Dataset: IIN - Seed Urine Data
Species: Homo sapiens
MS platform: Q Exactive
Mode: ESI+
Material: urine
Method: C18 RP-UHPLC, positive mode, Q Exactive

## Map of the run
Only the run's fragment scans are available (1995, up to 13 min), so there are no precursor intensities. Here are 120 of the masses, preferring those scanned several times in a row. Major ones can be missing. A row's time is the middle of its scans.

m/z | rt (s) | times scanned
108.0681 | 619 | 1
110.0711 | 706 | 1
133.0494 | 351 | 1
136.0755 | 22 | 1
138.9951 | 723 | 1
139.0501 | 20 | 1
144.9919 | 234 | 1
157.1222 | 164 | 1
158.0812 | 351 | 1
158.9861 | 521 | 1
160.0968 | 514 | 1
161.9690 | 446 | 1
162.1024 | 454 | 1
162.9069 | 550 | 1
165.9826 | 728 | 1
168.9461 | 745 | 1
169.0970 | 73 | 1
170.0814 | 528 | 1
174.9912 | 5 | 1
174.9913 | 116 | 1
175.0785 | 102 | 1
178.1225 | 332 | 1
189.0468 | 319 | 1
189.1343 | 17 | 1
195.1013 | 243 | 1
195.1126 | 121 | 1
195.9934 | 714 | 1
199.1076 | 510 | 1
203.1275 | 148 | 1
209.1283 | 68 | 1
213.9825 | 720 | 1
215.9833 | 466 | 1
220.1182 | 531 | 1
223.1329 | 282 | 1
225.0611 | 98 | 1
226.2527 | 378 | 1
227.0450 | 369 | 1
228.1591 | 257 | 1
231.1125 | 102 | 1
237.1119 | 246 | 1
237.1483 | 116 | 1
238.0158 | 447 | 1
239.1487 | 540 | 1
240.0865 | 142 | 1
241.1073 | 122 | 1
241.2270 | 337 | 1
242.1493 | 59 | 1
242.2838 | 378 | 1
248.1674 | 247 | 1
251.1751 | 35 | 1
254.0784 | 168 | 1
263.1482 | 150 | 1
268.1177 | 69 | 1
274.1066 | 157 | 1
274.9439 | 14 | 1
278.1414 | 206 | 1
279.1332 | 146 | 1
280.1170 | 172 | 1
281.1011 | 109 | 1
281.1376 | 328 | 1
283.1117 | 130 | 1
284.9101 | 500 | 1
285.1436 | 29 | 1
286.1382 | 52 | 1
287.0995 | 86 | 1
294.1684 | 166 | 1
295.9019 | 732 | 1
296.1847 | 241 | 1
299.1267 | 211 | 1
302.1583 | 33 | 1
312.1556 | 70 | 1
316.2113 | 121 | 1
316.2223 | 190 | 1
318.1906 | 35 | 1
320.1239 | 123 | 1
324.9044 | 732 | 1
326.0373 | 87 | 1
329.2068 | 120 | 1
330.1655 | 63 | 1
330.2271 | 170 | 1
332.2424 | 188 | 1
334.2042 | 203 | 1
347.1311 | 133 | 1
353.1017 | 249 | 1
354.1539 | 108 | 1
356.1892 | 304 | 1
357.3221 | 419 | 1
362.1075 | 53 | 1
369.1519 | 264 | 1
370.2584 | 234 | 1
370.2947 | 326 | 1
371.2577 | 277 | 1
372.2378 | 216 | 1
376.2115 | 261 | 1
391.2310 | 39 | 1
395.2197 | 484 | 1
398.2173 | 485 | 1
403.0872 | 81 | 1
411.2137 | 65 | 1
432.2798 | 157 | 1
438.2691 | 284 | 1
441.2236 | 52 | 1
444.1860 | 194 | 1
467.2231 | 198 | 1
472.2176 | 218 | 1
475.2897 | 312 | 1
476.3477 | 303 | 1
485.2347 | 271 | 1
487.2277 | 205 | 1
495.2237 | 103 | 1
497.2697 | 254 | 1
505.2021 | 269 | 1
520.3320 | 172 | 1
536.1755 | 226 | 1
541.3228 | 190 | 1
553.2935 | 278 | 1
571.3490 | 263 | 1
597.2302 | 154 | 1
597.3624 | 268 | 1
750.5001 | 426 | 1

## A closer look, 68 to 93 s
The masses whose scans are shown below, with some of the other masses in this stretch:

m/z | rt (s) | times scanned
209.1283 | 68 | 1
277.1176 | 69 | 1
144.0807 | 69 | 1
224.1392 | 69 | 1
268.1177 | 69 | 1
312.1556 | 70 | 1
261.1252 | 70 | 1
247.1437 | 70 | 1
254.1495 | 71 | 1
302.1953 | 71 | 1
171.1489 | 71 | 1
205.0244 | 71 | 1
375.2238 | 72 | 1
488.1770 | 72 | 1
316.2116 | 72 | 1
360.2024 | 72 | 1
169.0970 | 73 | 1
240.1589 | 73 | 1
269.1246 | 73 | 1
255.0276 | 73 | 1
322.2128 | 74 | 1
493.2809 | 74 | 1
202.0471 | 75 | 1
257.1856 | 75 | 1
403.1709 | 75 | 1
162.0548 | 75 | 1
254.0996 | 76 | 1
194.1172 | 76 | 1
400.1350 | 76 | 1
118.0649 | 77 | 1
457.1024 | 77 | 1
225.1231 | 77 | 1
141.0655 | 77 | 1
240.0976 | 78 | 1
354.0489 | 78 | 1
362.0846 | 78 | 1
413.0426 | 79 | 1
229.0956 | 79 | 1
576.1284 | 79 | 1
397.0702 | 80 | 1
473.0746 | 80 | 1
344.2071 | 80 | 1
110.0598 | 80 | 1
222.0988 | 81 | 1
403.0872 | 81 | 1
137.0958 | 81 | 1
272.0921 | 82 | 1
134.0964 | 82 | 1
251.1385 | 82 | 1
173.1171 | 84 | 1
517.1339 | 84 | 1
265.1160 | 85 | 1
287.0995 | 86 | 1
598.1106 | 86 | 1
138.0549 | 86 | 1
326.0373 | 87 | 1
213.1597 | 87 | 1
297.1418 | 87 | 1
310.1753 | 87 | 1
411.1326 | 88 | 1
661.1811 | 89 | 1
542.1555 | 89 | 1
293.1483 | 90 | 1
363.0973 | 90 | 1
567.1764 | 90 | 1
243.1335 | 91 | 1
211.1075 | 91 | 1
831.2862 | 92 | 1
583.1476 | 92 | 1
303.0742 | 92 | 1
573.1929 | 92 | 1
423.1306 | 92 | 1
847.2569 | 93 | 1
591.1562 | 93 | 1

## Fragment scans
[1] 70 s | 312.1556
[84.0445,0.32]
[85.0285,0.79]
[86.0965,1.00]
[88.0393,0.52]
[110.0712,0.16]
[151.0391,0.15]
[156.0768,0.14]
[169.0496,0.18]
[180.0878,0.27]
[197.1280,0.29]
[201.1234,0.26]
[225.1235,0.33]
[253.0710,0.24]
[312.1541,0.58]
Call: Low-mass fragments fit 156.0768 C6H10N3O2+, 110.0712 C5H8N3+, 88.0393 C3H6NO2+, 86.0965 C5H12N+, 85.0285 C4H5O2+, 84.0445 C4H6NO+.

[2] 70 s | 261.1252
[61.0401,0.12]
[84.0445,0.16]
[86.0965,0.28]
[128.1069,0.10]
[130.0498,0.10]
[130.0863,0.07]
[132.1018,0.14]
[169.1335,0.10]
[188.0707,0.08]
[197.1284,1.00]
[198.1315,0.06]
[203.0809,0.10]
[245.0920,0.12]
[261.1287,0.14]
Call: Ion C11H21N2O3S+, likely [M+H]+ of C11H20N2O3S; structure open.
Peak assignments: 261.1287 C11H21N2O3S+ precursor | 197.1284 C10H17N2O2+ loss of CH4OS | 169.1335 C9H17N2O+ loss of C2H4O2S | 132.1018 C6H14NO2+ | 130.0863 C6H12NO2+ | 130.0498 C5H8NO3+ | 128.1069 C7H14NO+ | 86.0965 C5H12N+ | 84.0445 C4H6NO+

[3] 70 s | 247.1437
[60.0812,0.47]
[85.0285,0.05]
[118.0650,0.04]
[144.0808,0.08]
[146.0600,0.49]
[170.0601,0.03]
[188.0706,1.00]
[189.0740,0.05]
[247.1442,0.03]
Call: [M+H]+ of Hypaphorine (C14H18N2O2); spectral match. c1cccc2[nH]cc(CC(C(=O)[O-])[N+](C)(C)C)c12.
Peak assignments: 247.1442 C14H19N2O2+ precursor | 188.0706 C11H10NO2+ loss of C3H9N | 170.0601 C11H8NO+ | 146.0600 C9H8NO+ | 144.0808 C10H10N+ | 118.0650 C8H8N+ (piece *c1c[nH]c2ccccc12) | 60.0812 C3H10N+ protonated trimethylamine

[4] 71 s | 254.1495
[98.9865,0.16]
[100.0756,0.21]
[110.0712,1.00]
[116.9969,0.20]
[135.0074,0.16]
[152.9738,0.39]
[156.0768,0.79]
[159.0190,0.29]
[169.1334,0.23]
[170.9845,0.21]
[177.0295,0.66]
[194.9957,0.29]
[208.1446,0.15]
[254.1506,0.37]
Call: [M+H]+ of C12H19N3O3; probably 2-(hexanoylamino)-3-(1H-imidazol-5-yl)propanoic acid, CCCCCC(=O)NC(Cc1cnc[nH]1)C(=O)O or a near isomer.
Ranked candidates for C12H19N3O3 [M+H]+: 2-(hexanoylamino)-3-(1H-imidazol-5-yl)propanoic acid, CCCCCC(=O)NC(Cc1cnc[nH]1)C(=O)O (0.23) | other (0.77)
Peak assignments: 254.1506 C12H20N3O3+ precursor | 208.1446 C11H18N3O+ loss of CH2O2 | 169.1334 C9H17N2O+ loss of C3H3NO2 | 156.0768 C6H10N3O2+ loss of C6H10O | 110.0712 C5H8N3+ | 100.0756 C5H10NO+

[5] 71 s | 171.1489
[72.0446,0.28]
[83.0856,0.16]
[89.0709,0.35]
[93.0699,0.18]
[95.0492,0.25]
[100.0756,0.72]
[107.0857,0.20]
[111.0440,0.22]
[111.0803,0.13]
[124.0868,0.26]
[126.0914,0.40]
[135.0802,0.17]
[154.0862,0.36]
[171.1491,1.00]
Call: Ion C9H19N2O+, likely [M+H]+ of C9H18N2O; structure open.
Peak assignments: 171.1491 C9H19N2O+ precursor | 126.0914 C7H12NO+ loss of C2H7N | 111.0803 C7H11O+ loss of C2H8N2 | 107.0857 C8H11+ | 100.0756 C5H10NO+ loss of C4H9N | 93.0699 C7H9+ | 89.0709 C3H9N2O+ loss of C6H10 | 83.0856 C6H11+ loss of C3H8N2O | 72.0446 C3H6NO+ loss of C6H13N

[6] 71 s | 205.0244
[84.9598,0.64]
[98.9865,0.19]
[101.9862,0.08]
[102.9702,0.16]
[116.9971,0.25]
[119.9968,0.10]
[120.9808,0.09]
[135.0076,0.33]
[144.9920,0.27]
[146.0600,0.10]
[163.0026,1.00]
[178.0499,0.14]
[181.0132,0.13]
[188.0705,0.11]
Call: Reads as calcium adduct ion (CaC3H9N4O4+).

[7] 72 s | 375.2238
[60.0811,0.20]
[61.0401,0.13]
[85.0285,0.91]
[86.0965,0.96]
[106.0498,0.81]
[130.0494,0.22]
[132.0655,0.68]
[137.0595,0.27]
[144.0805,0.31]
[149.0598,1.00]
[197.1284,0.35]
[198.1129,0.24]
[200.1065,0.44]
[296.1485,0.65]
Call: Low-mass fragments fit 144.0805 C10H10N+, 132.0655 C5H10NO3+, 130.0494 C5H8NO3+, 106.0498 C3H8NO3+, 86.0965 C5H12N+, 85.0285 C4H5O2+, 60.0811 C3H10N+. Formula candidates: C16H31N4O6+, score 0.30.

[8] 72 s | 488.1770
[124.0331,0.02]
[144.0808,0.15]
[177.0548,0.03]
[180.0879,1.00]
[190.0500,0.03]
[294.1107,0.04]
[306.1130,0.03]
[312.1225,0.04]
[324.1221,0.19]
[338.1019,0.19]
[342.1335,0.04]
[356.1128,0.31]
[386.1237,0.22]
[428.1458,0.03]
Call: Low-mass fragments fit 144.0808 C10H10N+.

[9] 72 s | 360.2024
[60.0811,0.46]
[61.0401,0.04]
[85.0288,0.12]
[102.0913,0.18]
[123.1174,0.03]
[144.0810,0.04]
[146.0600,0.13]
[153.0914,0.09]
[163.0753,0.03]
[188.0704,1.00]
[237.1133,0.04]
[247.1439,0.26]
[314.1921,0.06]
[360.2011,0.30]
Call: Ion C17H30NO7+, likely [M+H]+ of C17H29NO7; structure open. This scan alone may not settle the call.
Peak assignments: 360.2011 C17H30NO7+ precursor | 188.0704 C11H10NO2+ | 153.0914 C9H13O2+ | 146.0600 C9H8NO+ | 102.0913 C5H12NO+ | 85.0288 C4H5O2+ | 60.0811 C3H10N+

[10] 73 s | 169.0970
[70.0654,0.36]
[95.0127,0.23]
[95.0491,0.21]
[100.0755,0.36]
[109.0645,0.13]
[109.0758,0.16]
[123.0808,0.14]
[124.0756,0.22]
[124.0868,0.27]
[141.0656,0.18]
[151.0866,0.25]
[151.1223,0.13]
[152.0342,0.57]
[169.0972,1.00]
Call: Ion C8H13N2O2+, likely [M+H]+ of C8H12N2O2; structure open.
Ranked candidates for C8H12N2O2 [M+H]+: N-(3-aminopropyl)furan-2-carboxamide, NCCCNC(=O)c1ccco1 (0.10) | other (0.90)
Peak assignments: 169.0972 C8H13N2O2+ precursor | 151.0866 C8H11N2O+ loss of H2O | 141.0656 C6H9N2O2+ loss of C2H4 | 124.0756 C7H10NO+ loss of CH3NO | 109.0758 C6H9N2+ loss of C2H4O2 | 109.0645 C7H9O+ loss of CH4N2O | 100.0755 C5H10NO+ loss of C3H3NO | 95.0491 C6H7O+ loss of C2H6N2O | 95.0127 C5H3O2+ loss of C3H10N2 | 70.0654 C4H8N+ loss of C4H5NO2

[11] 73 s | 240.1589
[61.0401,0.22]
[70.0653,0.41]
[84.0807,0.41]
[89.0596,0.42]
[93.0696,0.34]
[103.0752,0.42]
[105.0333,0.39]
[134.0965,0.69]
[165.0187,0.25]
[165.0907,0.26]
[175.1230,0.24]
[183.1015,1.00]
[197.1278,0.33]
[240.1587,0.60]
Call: Tentative composition C13H22NO3+. This ion alone may not settle the call.
Peak assignments: 240.1587 C13H22NO3+ precursor | 183.1015 C10H15O3+ loss of C3H7N | 165.0907 C10H13O2+ loss of C3H9NO | 134.0965 C9H12N+ | 105.0333 C7H5O+ | 103.0752 C5H11O2+ | 93.0696 C7H9+ | 84.0807 C5H10N+ | 70.0653 C4H8N+

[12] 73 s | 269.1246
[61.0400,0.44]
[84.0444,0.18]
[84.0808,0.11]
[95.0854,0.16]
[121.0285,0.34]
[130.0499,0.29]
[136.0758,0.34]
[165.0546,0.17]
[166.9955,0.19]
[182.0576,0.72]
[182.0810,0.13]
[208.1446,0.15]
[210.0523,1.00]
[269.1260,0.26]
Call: Elutes with scan 3, and the two masses fit one molecule, C14H18N2O2, as [M+H]+ there and [M+Na]+ here. So this ion is probably C14H18N2NaO2+.
Peak assignments: 269.1260 C14H18N2NaO2+ precursor | 210.0523 C11H9NNaO2+ loss of C3H9N | 182.0810 C10H11N2Na+• | 182.0576 C10H9NNaO+ loss of C4H9NO | 165.0546 C10H8NNa+• | 136.0758 C8H10NO+ | 130.0499 C6H7N2Na+• | 121.0285 C7H5O2+ | 95.0854 C7H11+ | 84.0808 C5H10N+ | 84.0444 C4H6NO+

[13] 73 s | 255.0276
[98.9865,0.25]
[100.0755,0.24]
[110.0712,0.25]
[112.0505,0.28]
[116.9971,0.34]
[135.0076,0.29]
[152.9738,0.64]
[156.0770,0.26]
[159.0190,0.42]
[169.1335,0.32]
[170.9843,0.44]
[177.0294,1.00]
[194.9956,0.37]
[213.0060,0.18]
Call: Low-mass fragments fit 112.0505 C4H6N3O+, 100.0755 C5H10NO+. Formula candidates: C9H8ClN4O3+, score 0.14.

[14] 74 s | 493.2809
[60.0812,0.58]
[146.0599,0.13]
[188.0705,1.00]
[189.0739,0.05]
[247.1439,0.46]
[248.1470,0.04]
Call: Appears at about the same time as scan 3, and the two masses fit one molecule, C14H18N2O2, as [M+H]+ there and [2M+H]+ here. The ion is then C28H37N4O4+.
Peak assignments: 247.1439 C14H19N2O2+ | 188.0705 C11H10NO2+ | 146.0599 C9H8NO+ | 60.0812 C3H10N+

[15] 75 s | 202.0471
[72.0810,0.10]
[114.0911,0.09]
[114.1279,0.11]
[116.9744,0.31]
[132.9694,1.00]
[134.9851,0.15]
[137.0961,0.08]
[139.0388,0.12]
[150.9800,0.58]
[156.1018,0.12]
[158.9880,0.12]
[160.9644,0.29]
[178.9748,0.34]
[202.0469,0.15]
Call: The ion is C9H9NNaO3+. This ion alone may not settle the call. Much of the strong signal is not assigned to this ion.

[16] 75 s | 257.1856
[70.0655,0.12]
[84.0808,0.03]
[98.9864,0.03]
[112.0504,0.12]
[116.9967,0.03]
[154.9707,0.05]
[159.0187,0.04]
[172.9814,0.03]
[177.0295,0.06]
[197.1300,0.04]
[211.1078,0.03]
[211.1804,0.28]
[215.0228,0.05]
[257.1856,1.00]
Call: The ion is C13H25N2O3+. This scan alone may not settle the call.

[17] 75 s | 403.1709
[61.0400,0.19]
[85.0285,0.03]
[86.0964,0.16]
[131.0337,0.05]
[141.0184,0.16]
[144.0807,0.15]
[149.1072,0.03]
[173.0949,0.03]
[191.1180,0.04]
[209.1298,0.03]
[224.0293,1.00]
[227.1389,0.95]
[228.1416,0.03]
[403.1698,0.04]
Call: Neutral losses: C6H8O6 to 227.1389. Low-mass fragments fit 144.0807 C10H10N+, 141.0184 C6H5O4+, 86.0964 C5H12N+.

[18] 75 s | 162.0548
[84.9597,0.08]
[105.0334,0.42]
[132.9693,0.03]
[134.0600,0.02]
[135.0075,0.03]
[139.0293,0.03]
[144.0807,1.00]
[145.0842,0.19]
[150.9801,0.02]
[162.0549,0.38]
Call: The ion is C9H8NO2+. This scan alone may not settle the call. Much of the strong signal is not assigned to this ion.

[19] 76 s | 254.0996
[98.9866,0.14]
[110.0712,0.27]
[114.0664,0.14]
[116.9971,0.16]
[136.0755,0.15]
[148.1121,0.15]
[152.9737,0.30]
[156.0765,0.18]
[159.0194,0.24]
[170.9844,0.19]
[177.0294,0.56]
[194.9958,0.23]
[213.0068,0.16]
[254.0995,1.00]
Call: The ion is C10H17NNaO5+. This ion alone may not settle the call.

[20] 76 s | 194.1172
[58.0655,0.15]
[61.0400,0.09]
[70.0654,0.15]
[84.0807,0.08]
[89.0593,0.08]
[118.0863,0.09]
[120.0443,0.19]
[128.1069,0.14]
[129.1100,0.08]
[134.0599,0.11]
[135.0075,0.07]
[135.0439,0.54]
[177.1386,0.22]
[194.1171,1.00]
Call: Ion C11H16NO2+, likely [M+H]+ of C11H15NO2; structure open.
Peak assignments: 194.1171 C11H16NO2+ precursor | 135.0439 C8H7O2+ loss of C3H9N | 134.0599 C8H8NO+ loss of C3H8O | 128.1069 C7H14NO+ loss of C4H2O | 120.0443 C7H6NO+ loss of C4H10O | 118.0863 C5H12NO2+ loss of C6H4 | 84.0807 C5H10N+ | 70.0654 C4H8N+ | 58.0655 C3H8N+

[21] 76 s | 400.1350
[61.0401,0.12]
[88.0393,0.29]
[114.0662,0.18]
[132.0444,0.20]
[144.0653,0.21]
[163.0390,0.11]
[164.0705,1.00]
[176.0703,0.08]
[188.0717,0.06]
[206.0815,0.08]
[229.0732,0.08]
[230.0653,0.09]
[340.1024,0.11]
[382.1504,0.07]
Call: Formula candidates: C16H22N3O9+, score 0.56. Assuming C16H22N3O9+: assigned product ions: 340.1024 C15H18NO8+, 230.0653 C9H12NO6+, 206.0815 C11H12NO3+, 176.0703 C10H10NO2+, 164.0705 C9H10NO2+, 163.0390 C9H7O3+, 144.0653 C6H10NO3+, 132.0444 C8H6NO+, 114.0662 C4H8N3O+, 88.0393 C3H6NO2+.

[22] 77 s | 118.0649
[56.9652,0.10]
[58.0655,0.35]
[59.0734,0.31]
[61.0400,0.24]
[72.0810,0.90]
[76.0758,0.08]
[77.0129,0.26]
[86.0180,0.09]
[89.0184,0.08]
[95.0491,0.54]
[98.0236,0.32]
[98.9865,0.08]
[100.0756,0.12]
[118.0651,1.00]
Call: Tentative composition C8H8N+.

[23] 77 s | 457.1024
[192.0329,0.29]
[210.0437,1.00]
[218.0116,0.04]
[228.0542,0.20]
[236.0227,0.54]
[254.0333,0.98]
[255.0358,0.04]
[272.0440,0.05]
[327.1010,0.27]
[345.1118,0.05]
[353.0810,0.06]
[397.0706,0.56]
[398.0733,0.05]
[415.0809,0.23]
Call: Formula candidates: C17H21N4O9S+, score 0.13.

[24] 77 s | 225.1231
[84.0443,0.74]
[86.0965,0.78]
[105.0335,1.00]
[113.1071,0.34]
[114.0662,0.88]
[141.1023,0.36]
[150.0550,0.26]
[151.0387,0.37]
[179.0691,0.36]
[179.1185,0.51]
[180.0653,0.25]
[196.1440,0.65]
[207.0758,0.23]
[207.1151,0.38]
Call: The ion is C11H17N2O3+.
Peak assignments: 180.0653 C9H10NO3+ loss of C2H7N | 179.1185 C10H15N2O+ loss of CH2O2 | 151.0387 C8H7O3+ loss of C3H10N2 | 150.0550 C8H8NO2+ loss of C3H9NO | 141.1023 C7H13N2O+ loss of C4H4O2 | 113.1071 C6H13N2+ | 105.0335 C7H5O+ | 86.0965 C5H12N+ | 84.0443 C4H6NO+

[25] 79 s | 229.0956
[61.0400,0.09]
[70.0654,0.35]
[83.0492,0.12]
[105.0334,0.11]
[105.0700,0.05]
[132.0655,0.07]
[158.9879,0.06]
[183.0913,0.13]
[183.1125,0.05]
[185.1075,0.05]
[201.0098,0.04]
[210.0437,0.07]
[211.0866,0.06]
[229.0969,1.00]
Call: Tentative composition C13H13N2O2+. This scan alone may not settle the call.
Ranked candidates for C13H12N2O2 [M+H]+: CC1=NC(C(=O)O)Cc2c1[nH]c1ccccc21 (0.09) | 1,4,5,10-tetrahydrophenazine-1-carboxylic acid, O=C(O)C1C=CCC2=C1Nc1ccccc1N2 (0.08) | other (0.83)
Peak assignments: 229.0969 C13H13N2O2+ precursor | 211.0866 C13H11N2O+ loss of H2O | 185.1075 C12H13N2+ loss of CO2 | 183.0913 C12H11N2+ loss of CH2O2 | 105.0700 C8H9+ | 105.0334 C7H5O+ | 83.0492 C5H7O+ | 70.0654 C4H8N+

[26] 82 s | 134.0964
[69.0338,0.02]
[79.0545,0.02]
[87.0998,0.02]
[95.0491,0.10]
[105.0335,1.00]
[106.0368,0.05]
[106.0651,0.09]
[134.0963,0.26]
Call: Tentative composition C9H12N+. Much of the strong signal is not assigned to this ion.

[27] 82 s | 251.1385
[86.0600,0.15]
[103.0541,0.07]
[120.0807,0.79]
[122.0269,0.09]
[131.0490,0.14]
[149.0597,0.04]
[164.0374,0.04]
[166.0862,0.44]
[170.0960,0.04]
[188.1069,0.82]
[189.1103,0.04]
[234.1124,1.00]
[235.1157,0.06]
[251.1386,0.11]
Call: Ion C13H19N2O3+, likely [M+H]+ of C13H18N2O3; structure open.
Ranked candidates for C13H18N2O3 [M+H]+: 2-(4-aminobutanoylamino)-3-phenylpropanoic acid, NCCCC(=O)NC(Cc1ccccc1)C(=O)O (in silico) (0.21) | other (0.79)
Peak assignments: 251.1386 C13H19N2O3+ precursor | 234.1124 C13H16NO3+ loss of NH3 | 188.1069 C12H14NO+ loss of CH5NO2 | 166.0862 C9H12NO2+ loss of C4H7NO | 149.0597 C9H9O2+ | 131.0490 C9H7O+ | 120.0807 C8H10N+ | 103.0541 C8H7+ | 86.0600 C4H8NO+

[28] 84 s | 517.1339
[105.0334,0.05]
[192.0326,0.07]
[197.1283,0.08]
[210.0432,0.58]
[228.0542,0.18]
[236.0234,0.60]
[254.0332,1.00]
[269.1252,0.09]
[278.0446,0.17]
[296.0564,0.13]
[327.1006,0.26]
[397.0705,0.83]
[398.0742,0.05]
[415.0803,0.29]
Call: Formula candidates: C17H31N2O12P2+, score 0.13.

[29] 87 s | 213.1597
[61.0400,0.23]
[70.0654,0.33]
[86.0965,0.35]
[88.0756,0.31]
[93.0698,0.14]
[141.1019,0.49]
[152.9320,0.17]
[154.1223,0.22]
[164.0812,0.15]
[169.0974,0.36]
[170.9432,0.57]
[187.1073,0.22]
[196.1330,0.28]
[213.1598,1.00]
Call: Tentative composition C11H21N2O2+.
Peak assignments: 213.1598 C11H21N2O2+ precursor | 196.1330 C11H18NO2+ loss of NH3 | 169.0974 C8H13N2O2+ loss of C3H8 | 154.1223 C9H16NO+ loss of C2H5NO | 141.1019 C7H13N2O+ loss of C4H8O | 93.0698 C7H9+ | 88.0756 C4H10NO+ | 86.0965 C5H12N+ | 70.0654 C4H8N+

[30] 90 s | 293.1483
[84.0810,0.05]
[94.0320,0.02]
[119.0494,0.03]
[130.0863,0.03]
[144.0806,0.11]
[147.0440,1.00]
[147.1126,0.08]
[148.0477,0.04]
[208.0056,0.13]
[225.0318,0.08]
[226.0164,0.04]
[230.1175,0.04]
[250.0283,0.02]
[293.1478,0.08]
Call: Ion C15H21N2O4+, likely [M+H]+ of C15H20N2O4; structure open.
Peak assignments: 293.1478 C15H21N2O4+ precursor | 230.1175 C14H16NO2+ loss of CH5NO2 | 147.1126 C6H15N2O2+ | 147.0440 C9H7O2+ | 144.0806 C10H10N+ | 84.0810 C5H10N+

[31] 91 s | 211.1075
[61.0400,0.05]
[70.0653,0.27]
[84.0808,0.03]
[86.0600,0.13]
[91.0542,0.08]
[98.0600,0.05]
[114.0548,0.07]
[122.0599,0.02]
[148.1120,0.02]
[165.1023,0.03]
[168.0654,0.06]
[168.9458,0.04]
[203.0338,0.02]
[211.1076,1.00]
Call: The ion is C10H15N2O3+.
Ranked candidates for C10H14N2O3 [M+H]+: Cyclic-Pro-hyp, O=C1C2CC(O)CN2C(=O)C2CCCN12 (0.28) | Pelopurin A, O=C1C2CCCN2C(=O)C2(O)CCCN12 (0.04) | O=C1C2C(O)CCN2C(=O)C2CCCN12 (in silico) (0.04) | other (0.64)
Peak assignments: 211.1076 C10H15N2O3+ precursor | 168.0654 C8H10NO3+ loss of C2H5N | 165.1023 C9H13N2O+ loss of CH2O2 | 122.0599 C7H8NO+ loss of C3H7NO2 | 114.0548 C5H8NO2+ loss of C5H7NO | 98.0600 C5H8NO+ | 91.0542 C7H7+ | 86.0600 C4H8NO+ | 84.0808 C5H10N+ | 70.0653 C4H8N+

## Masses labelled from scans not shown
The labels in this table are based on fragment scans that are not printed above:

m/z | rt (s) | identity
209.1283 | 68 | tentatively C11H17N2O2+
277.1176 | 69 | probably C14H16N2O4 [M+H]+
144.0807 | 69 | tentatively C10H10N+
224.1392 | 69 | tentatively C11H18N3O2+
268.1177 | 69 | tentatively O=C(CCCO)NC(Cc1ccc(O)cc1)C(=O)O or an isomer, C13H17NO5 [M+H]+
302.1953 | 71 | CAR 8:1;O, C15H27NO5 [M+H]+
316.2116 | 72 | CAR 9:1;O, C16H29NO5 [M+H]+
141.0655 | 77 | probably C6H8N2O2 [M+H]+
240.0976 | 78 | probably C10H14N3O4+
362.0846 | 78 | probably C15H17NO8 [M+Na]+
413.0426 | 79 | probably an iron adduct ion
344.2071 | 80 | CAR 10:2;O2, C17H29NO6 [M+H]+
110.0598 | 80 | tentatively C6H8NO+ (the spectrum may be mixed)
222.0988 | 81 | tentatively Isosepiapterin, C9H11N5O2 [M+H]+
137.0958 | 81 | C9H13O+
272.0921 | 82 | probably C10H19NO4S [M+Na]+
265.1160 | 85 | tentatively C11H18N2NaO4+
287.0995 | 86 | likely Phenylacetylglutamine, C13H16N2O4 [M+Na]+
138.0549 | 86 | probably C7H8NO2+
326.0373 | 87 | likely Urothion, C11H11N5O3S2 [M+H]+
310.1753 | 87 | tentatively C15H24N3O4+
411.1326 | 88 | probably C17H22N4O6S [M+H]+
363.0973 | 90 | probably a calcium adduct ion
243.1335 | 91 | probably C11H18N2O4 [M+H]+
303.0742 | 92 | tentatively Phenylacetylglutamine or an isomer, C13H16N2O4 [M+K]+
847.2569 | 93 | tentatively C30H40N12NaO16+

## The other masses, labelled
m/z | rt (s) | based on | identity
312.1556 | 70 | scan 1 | not assigned
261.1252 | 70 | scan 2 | probably C11H20N2O3S [M+H]+
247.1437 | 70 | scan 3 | putatively Hypaphorine, C14H18N2O2 [M+H]+
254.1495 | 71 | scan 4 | likely 2-(hexanoylamino)-3-(1H-imidazol-5-yl)propanoic acid or an isomer, C12H19N3O3 [M+H]+
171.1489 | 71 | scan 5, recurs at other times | probably C9H18N2O [M+H]+ (perhaps background, or a peak's tail)
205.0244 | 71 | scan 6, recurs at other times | probably a calcium adduct ion (perhaps background, or a peak's tail)
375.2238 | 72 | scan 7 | not assigned
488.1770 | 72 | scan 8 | not assigned
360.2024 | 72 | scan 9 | probably C17H29NO7 [M+H]+
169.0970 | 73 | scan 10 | probably C8H12N2O2 [M+H]+
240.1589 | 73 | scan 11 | tentatively C13H22NO3+
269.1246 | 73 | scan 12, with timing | probably [M+Na]+ of the molecule that gives 247.1437 (putatively Hypaphorine)
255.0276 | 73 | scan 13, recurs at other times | not assigned (perhaps background, or a peak's tail)
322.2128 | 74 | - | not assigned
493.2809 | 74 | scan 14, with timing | probably [2M+H]+ of the molecule that gives 247.1437 (putatively Hypaphorine)
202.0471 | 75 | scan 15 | probably C9H9NNaO3+ (the spectrum may be mixed)
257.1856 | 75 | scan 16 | probably C13H25N2O3+
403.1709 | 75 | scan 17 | not assigned
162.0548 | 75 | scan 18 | probably C9H8NO2+ (the spectrum may be mixed)
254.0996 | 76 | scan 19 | probably C10H17NNaO5+
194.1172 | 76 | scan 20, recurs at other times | probably C11H15NO2 [M+H]+ (perhaps background, or a peak's tail)
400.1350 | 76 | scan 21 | not assigned
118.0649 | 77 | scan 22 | tentatively C8H8N+
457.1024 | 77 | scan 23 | not assigned
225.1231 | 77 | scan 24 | C11H17N2O3+
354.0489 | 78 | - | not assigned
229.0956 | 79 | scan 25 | tentatively C13H13N2O2+
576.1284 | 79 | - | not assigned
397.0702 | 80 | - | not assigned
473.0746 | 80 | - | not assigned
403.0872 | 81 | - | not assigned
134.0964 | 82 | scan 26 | tentatively C9H12N+ (the spectrum may be mixed)
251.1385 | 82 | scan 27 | probably C13H18N2O3 [M+H]+
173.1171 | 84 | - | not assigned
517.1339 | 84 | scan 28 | not assigned
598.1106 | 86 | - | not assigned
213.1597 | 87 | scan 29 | tentatively C11H21N2O2+
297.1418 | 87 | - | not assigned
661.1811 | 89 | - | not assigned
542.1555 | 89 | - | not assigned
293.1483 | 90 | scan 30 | probably C15H20N2O4 [M+H]+
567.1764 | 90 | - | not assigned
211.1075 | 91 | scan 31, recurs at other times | C10H15N2O3+ (perhaps background, or a peak's tail)
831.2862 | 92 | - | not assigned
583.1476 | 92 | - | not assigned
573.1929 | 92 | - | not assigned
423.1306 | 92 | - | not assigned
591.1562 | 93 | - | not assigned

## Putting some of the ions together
- At 70 s, 3 masses probably come from one molecule, putatively Hypaphorine (C14H18N2O2): 247.1437 [M+H]+, 269.1246 [M+Na]+ and 493.2809 [2M+H]+.